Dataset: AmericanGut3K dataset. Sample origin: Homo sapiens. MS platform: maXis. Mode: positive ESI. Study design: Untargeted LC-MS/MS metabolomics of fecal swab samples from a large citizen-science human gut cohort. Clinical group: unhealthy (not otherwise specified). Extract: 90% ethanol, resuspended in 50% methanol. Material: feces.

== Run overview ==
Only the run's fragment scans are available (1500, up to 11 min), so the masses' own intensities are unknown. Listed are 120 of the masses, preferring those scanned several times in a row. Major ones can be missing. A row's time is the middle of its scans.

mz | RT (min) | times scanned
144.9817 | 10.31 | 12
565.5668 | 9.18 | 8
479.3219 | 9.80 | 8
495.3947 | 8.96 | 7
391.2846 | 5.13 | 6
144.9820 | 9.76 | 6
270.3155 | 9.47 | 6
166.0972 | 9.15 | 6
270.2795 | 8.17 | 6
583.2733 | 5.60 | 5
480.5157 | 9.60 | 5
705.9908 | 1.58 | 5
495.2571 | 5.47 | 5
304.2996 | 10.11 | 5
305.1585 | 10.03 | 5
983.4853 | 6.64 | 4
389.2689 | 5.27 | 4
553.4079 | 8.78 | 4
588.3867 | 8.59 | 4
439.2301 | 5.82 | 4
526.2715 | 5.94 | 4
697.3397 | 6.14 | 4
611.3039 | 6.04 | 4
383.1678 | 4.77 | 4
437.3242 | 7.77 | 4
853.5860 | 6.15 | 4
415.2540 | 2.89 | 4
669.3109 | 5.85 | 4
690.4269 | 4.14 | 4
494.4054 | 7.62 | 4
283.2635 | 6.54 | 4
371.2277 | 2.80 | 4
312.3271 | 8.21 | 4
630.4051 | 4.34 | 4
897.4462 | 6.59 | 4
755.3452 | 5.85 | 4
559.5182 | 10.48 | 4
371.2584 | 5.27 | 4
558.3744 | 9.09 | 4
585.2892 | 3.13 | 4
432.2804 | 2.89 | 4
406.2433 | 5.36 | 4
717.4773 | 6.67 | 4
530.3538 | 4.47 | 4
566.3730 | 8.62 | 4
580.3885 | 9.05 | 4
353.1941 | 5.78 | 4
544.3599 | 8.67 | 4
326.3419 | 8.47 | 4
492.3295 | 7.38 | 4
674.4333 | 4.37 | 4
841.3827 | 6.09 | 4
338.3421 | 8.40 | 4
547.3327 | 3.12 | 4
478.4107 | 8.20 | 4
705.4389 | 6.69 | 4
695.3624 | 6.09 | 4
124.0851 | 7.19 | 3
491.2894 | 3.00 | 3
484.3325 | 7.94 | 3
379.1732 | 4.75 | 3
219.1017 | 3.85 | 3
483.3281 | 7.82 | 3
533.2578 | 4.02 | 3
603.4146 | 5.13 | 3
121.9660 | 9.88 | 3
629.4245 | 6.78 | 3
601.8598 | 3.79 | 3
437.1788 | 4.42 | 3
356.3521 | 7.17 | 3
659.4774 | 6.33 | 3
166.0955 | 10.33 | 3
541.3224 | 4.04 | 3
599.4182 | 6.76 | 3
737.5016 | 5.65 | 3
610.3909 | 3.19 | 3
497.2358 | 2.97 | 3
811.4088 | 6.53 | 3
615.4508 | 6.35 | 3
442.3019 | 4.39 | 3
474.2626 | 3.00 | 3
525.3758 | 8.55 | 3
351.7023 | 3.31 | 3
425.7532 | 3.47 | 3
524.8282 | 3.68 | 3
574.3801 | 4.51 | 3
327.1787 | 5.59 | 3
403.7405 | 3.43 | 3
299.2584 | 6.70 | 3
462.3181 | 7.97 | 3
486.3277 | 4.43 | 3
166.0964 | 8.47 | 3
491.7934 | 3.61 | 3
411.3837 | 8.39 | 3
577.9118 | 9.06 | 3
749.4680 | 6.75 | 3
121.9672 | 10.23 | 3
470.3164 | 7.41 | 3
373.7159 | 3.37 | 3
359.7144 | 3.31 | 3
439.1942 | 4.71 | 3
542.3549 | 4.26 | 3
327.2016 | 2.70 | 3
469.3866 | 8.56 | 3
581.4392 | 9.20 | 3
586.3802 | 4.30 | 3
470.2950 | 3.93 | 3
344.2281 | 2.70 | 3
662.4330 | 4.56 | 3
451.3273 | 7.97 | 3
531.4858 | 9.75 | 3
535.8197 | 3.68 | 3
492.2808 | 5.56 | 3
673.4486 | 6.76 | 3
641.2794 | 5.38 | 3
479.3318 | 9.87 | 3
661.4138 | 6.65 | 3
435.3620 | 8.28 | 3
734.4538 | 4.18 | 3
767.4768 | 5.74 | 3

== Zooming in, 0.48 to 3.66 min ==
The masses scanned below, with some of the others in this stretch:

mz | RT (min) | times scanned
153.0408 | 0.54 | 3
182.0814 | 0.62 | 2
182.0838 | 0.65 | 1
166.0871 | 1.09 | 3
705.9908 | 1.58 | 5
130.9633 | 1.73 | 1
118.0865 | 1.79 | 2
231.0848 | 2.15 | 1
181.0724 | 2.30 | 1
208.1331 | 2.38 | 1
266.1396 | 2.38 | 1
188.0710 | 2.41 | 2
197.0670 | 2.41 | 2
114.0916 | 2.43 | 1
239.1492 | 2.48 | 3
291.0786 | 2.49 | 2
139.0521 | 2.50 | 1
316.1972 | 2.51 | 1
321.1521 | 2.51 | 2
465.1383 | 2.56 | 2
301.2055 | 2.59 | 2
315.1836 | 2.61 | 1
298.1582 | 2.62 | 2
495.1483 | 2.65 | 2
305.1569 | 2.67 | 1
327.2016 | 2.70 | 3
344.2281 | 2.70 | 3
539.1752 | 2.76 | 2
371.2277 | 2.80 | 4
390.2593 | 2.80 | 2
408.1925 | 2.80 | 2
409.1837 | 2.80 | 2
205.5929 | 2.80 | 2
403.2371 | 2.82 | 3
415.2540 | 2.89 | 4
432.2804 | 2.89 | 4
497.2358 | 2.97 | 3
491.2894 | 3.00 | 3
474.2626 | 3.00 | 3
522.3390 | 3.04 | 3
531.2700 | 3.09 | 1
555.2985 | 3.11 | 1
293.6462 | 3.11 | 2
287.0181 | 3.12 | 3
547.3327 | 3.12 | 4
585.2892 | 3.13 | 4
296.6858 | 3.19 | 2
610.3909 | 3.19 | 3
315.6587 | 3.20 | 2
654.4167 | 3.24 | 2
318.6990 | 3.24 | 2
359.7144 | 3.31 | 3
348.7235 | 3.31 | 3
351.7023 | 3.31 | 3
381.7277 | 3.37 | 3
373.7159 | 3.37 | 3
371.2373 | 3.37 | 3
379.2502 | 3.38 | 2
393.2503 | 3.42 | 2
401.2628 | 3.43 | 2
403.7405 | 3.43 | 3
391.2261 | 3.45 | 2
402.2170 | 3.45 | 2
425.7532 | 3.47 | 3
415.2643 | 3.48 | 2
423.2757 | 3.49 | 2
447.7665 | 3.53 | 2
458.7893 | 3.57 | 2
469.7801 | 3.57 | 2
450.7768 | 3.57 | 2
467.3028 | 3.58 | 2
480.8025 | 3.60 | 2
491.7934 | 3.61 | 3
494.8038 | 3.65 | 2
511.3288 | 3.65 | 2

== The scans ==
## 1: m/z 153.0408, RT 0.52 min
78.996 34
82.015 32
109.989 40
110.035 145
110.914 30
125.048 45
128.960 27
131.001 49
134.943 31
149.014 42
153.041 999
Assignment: Ion C5H5N4O2+, likely [M+H]+ of C5H4N4O2; structure open.

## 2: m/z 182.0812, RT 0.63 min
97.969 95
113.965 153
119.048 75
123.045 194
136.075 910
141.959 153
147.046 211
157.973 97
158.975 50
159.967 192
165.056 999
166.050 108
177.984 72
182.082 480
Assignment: The ion is C9H12NO3+. This scan alone may not settle the call.

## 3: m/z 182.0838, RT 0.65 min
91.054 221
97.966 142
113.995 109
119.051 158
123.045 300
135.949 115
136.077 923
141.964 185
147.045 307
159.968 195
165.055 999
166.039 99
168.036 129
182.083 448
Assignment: Low-mass fragments fit 123.045 C7H7O2+.

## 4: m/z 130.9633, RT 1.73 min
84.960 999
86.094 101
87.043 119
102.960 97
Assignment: Likely inorganic or metal-containing ion.

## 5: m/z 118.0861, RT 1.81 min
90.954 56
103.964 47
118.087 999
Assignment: Best ion formula, uncertain: C5H12NO2+. This scan alone may not settle the call.

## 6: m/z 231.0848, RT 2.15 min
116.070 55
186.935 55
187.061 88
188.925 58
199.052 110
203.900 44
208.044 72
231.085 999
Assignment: Best ion formula, uncertain: C8H16NaO6+. This ion alone may not settle the call.

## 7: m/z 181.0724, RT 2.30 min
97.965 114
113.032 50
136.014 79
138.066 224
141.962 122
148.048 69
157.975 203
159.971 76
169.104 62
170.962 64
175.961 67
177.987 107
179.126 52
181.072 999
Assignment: Best ion formula, uncertain: C7H9N4O2+. This scan alone may not settle the call.

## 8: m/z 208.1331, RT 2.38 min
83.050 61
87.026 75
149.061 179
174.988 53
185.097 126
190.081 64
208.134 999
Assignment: Best ion formula, uncertain: C12H18NO2+.

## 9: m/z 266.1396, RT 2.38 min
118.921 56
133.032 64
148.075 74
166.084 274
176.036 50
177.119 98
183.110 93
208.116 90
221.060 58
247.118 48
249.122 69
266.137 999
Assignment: Best ion formula, uncertain: C14H20NO4+. This scan alone may not settle the call.

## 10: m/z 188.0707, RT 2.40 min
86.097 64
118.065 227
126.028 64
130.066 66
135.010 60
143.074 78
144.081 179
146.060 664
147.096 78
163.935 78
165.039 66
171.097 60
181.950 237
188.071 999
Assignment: The ion is C11H10NO2+.
Fragment ions:
- 118.065 = C8H8N+ (loss of C3H2O2)
- 143.074 = C10H9N+•
- 144.081 = C10H10N+ (loss of CO2)
- 146.060 = C9H8NO+ (loss of C2H2O)
- 188.071 = precursor

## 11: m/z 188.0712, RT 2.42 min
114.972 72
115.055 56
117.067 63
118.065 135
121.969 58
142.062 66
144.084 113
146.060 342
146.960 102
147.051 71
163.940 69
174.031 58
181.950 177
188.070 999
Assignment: The ion is C11H10NO2+.

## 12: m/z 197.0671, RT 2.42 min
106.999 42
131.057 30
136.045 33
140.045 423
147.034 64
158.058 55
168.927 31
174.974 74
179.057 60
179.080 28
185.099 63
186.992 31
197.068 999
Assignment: Tentatively 1,7-dimethyluric acid, Cn1c(=O)[nH]c2[nH]c(=O)n(C)c2c1=O (C7H8N4O3, [M+H]+).
Ranked candidates for C7H8N4O3 [M+H]+:
- 1,7-dimethyluric acid, Cn1c(=O)[nH]c2[nH]c(=O)n(C)c2c1=O, p=0.56
- 1,9-dimethyluric acid, Cn1c(=O)[nH]c2c([nH]c(=O)n2C)c1=O, p=0.06
- none of these, p=0.38
Fragment ions:
- 140.045 = C5H6N3O2+ (loss of C2H3NO)
- 179.057 = C7H7N4O2+ (loss of H2O)
- 197.068 = precursor

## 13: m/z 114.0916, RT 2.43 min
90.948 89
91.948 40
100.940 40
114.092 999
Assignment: The ion is C6H12NO+.

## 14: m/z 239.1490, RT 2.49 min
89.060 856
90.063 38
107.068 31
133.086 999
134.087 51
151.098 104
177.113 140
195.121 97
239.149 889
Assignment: Likely pentaethylene glycol, OCCOCCOCCOCCOCCO or a close isomer (C10H22O6, [M+H]+). Class: Organooxygen compounds.
Ranked candidates for C10H22O6 [M+H]+:
- pentaethylene glycol, OCCOCCOCCOCCOCCO, p=0.44
- none of these, p=0.56
Fragment ions:
- 89.060 = C4H9O2+ (loss of C6H14O4)
- 195.121 = C8H19O5+ (loss of C2H4O)
- 239.149 = precursor

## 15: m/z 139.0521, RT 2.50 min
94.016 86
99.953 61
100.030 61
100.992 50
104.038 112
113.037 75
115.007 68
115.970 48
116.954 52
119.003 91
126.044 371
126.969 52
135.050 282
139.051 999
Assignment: Best ion formula, uncertain: C4H12O3P+. This scan alone may not settle the call.

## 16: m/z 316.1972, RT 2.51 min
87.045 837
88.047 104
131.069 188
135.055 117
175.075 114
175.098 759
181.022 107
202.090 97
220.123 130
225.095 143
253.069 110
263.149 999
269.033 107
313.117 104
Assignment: Low-mass fragments fit 87.045 C4H7O2+.

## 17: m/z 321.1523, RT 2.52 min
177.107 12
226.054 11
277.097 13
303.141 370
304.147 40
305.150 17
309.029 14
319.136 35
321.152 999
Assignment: Ranked ion formulas (unconfirmed): C18H25O3S+ 0.38. Mass differences fit H2O to 303.141.

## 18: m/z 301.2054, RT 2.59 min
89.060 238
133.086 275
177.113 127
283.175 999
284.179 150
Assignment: Low-mass fragments fit 89.060 C4H9O2+. Possible markers: 89.060 (polyethylene glycol unit).

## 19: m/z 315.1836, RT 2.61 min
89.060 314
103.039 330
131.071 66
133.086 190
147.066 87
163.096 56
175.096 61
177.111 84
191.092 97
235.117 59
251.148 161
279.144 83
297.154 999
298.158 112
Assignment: Likely magnesium adduct ion: MgC15H31O3S+.

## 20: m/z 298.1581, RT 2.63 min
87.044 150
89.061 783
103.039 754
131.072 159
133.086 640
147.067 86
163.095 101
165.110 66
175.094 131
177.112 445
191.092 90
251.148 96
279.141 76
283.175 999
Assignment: Low-mass fragments fit 87.044 C4H7O2+.

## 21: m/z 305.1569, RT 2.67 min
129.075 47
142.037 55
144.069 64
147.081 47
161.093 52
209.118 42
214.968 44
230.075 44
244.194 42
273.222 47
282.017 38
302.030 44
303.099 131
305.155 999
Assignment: Best ion formula, uncertain: C12H26NaO7+. This ion alone may not settle the call.

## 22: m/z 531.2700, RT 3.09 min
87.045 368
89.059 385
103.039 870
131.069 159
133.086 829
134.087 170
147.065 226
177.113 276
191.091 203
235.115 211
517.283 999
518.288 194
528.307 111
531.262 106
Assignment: Low-mass fragments fit 103.039 C4H7O3+, 89.059 C4H9O2+. Possible markers: 89.059 (polyethylene glycol unit).

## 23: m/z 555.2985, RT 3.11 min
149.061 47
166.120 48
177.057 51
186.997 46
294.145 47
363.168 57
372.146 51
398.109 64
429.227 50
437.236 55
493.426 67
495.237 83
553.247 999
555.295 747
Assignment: The ion is C23H48NaO13+. This ion alone may not settle the call.

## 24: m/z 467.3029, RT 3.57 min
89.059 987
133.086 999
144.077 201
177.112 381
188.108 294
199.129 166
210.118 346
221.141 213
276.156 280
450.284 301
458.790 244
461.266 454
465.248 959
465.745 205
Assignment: Best ion formula, uncertain: C26H43O7+. This scan alone may not settle the call. Some main peaks are unassigned, so the spectrum may be mixed.

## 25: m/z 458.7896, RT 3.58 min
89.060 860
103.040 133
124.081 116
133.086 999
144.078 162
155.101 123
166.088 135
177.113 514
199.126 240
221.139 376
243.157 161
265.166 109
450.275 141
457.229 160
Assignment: Low-mass fragments fit 103.040 C4H7O3+, 89.060 C4H9O2+. Possible markers: 89.060 (polyethylene glycol unit).

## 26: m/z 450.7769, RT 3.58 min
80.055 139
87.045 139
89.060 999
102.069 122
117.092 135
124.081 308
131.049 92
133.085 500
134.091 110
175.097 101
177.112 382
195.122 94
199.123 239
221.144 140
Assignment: Low-mass fragments fit 89.060 C4H9O2+, 87.045 C4H7O2+. Possible markers: 89.060 (polyethylene glycol unit).

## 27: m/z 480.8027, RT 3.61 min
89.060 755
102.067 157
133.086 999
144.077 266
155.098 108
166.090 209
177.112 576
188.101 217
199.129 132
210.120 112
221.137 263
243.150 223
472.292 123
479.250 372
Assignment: Low-mass fragments fit 89.060 C4H9O2+. Possible markers: 89.060 (polyethylene glycol unit).

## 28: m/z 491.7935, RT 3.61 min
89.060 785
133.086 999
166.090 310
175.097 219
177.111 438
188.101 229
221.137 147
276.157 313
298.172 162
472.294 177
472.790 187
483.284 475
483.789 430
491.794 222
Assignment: Low-mass fragments fit 89.060 C4H9O2+. Possible markers: 89.060 (polyethylene glycol unit).

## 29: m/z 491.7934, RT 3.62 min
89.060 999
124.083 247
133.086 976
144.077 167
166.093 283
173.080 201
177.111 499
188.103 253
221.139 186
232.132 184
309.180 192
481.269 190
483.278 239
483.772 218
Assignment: Low-mass fragments fit 89.060 C4H9O2+. Possible markers: 89.060 (polyethylene glycol unit).

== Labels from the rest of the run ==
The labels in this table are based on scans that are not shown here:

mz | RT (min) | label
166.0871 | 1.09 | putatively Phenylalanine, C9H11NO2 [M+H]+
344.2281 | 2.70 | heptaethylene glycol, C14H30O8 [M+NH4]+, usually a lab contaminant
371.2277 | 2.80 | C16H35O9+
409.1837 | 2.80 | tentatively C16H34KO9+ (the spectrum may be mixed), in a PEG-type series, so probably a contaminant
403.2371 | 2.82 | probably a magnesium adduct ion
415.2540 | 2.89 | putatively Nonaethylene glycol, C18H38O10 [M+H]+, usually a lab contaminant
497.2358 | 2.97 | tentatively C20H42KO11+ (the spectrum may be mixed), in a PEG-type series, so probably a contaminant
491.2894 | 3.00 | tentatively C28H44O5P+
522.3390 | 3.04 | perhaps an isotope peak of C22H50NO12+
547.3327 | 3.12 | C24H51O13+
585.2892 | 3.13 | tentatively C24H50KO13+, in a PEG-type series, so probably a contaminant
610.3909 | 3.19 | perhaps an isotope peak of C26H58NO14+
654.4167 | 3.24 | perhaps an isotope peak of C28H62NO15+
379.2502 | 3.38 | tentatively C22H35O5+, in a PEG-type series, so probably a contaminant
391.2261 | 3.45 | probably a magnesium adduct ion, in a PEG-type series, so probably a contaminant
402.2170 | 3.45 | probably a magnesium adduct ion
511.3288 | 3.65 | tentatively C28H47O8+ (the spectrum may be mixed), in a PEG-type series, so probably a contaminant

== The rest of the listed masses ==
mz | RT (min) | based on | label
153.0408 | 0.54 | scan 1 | probably C5H4N4O2 [M+H]+
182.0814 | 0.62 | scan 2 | probably C9H12NO3+
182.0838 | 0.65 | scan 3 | no label
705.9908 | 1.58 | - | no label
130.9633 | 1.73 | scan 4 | probably an inorganic or metal-containing ion
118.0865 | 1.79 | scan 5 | tentatively C5H12NO2+
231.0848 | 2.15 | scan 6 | tentatively C8H16NaO6+
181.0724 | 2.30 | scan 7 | tentatively C7H9N4O2+
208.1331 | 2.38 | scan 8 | tentatively C12H18NO2+
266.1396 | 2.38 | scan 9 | tentatively C14H20NO4+
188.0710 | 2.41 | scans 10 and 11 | C11H10NO2+
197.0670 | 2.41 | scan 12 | tentatively 1,7-dimethyluric acid, C7H8N4O3 [M+H]+
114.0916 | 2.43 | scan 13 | probably C6H12NO+
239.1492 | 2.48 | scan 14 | likely pentaethylene glycol or an isomer, C10H22O6 [M+H]+, usually a lab contaminant
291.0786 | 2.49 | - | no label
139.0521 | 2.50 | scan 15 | tentatively C4H12O3P+
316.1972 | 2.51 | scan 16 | no label
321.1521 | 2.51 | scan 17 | no label
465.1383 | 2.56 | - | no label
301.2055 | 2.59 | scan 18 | no label
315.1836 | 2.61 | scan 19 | probably a magnesium adduct ion
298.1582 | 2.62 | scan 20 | no label
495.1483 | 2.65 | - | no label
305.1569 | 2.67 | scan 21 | tentatively C12H26NaO7+
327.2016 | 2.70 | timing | probably [M+H]+ of the molecule that gives 344.2281 (heptaethylene glycol), usually a lab contaminant
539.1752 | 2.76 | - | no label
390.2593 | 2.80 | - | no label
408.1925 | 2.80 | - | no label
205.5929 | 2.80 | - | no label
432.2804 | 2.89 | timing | probably [M+NH4]+ of the molecule that gives 415.2540 (putatively Nonaethylene glycol), usually a lab contaminant
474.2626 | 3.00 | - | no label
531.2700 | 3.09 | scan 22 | no label
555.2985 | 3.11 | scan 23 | probably C23H48NaO13+
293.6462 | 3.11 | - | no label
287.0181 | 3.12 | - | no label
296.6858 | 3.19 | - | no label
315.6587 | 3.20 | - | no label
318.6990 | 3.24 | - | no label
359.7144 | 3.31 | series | probably an ethoxylated polymer, in a series 44.026 Da apart in neutral mass
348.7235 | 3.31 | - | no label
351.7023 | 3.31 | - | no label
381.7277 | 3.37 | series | probably an ethoxylated polymer, in a series 44.026 Da apart in neutral mass
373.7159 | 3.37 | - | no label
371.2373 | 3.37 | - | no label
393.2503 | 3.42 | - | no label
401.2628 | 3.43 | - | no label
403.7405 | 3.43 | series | probably an ethoxylated polymer, in a series 44.026 Da apart in neutral mass
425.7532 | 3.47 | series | probably an ethoxylated polymer, in a series 44.026 Da apart in neutral mass
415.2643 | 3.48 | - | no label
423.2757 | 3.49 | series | probably an ethoxylated polymer, in a series 44.026 Da apart in neutral mass
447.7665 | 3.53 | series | probably an ethoxylated polymer, in a series 44.026 Da apart in neutral mass
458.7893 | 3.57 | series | probably an ethoxylated polymer, in a series 44.026 Da apart in neutral mass
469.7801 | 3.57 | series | probably an ethoxylated polymer, in a series 44.026 Da apart in neutral mass
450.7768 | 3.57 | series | probably an ethoxylated polymer, in a series 44.026 Da apart in neutral mass
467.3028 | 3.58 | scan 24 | tentatively C26H43O7+ (the spectrum may be mixed), in a PEG-type series, so probably a contaminant
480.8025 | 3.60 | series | probably an ethoxylated polymer, in a series 44.026 Da apart in neutral mass
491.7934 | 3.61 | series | probably an ethoxylated polymer, in a series 44.026 Da apart in neutral mass
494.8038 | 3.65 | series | probably an ethoxylated polymer, in a series 44.026 Da apart in neutral mass

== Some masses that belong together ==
- At 2.70 min, 2 masses probably come from one molecule, heptaethylene glycol (C14H30O8), usually a lab contaminant: 344.2281 [M+NH4]+ and 327.2016 [M+H]+.
- At 2.89 min, 2 masses probably come from one molecule, putatively Nonaethylene glycol (C18H38O10), usually a lab contaminant: 415.2540 [M+H]+ and 432.2804 [M+NH4]+.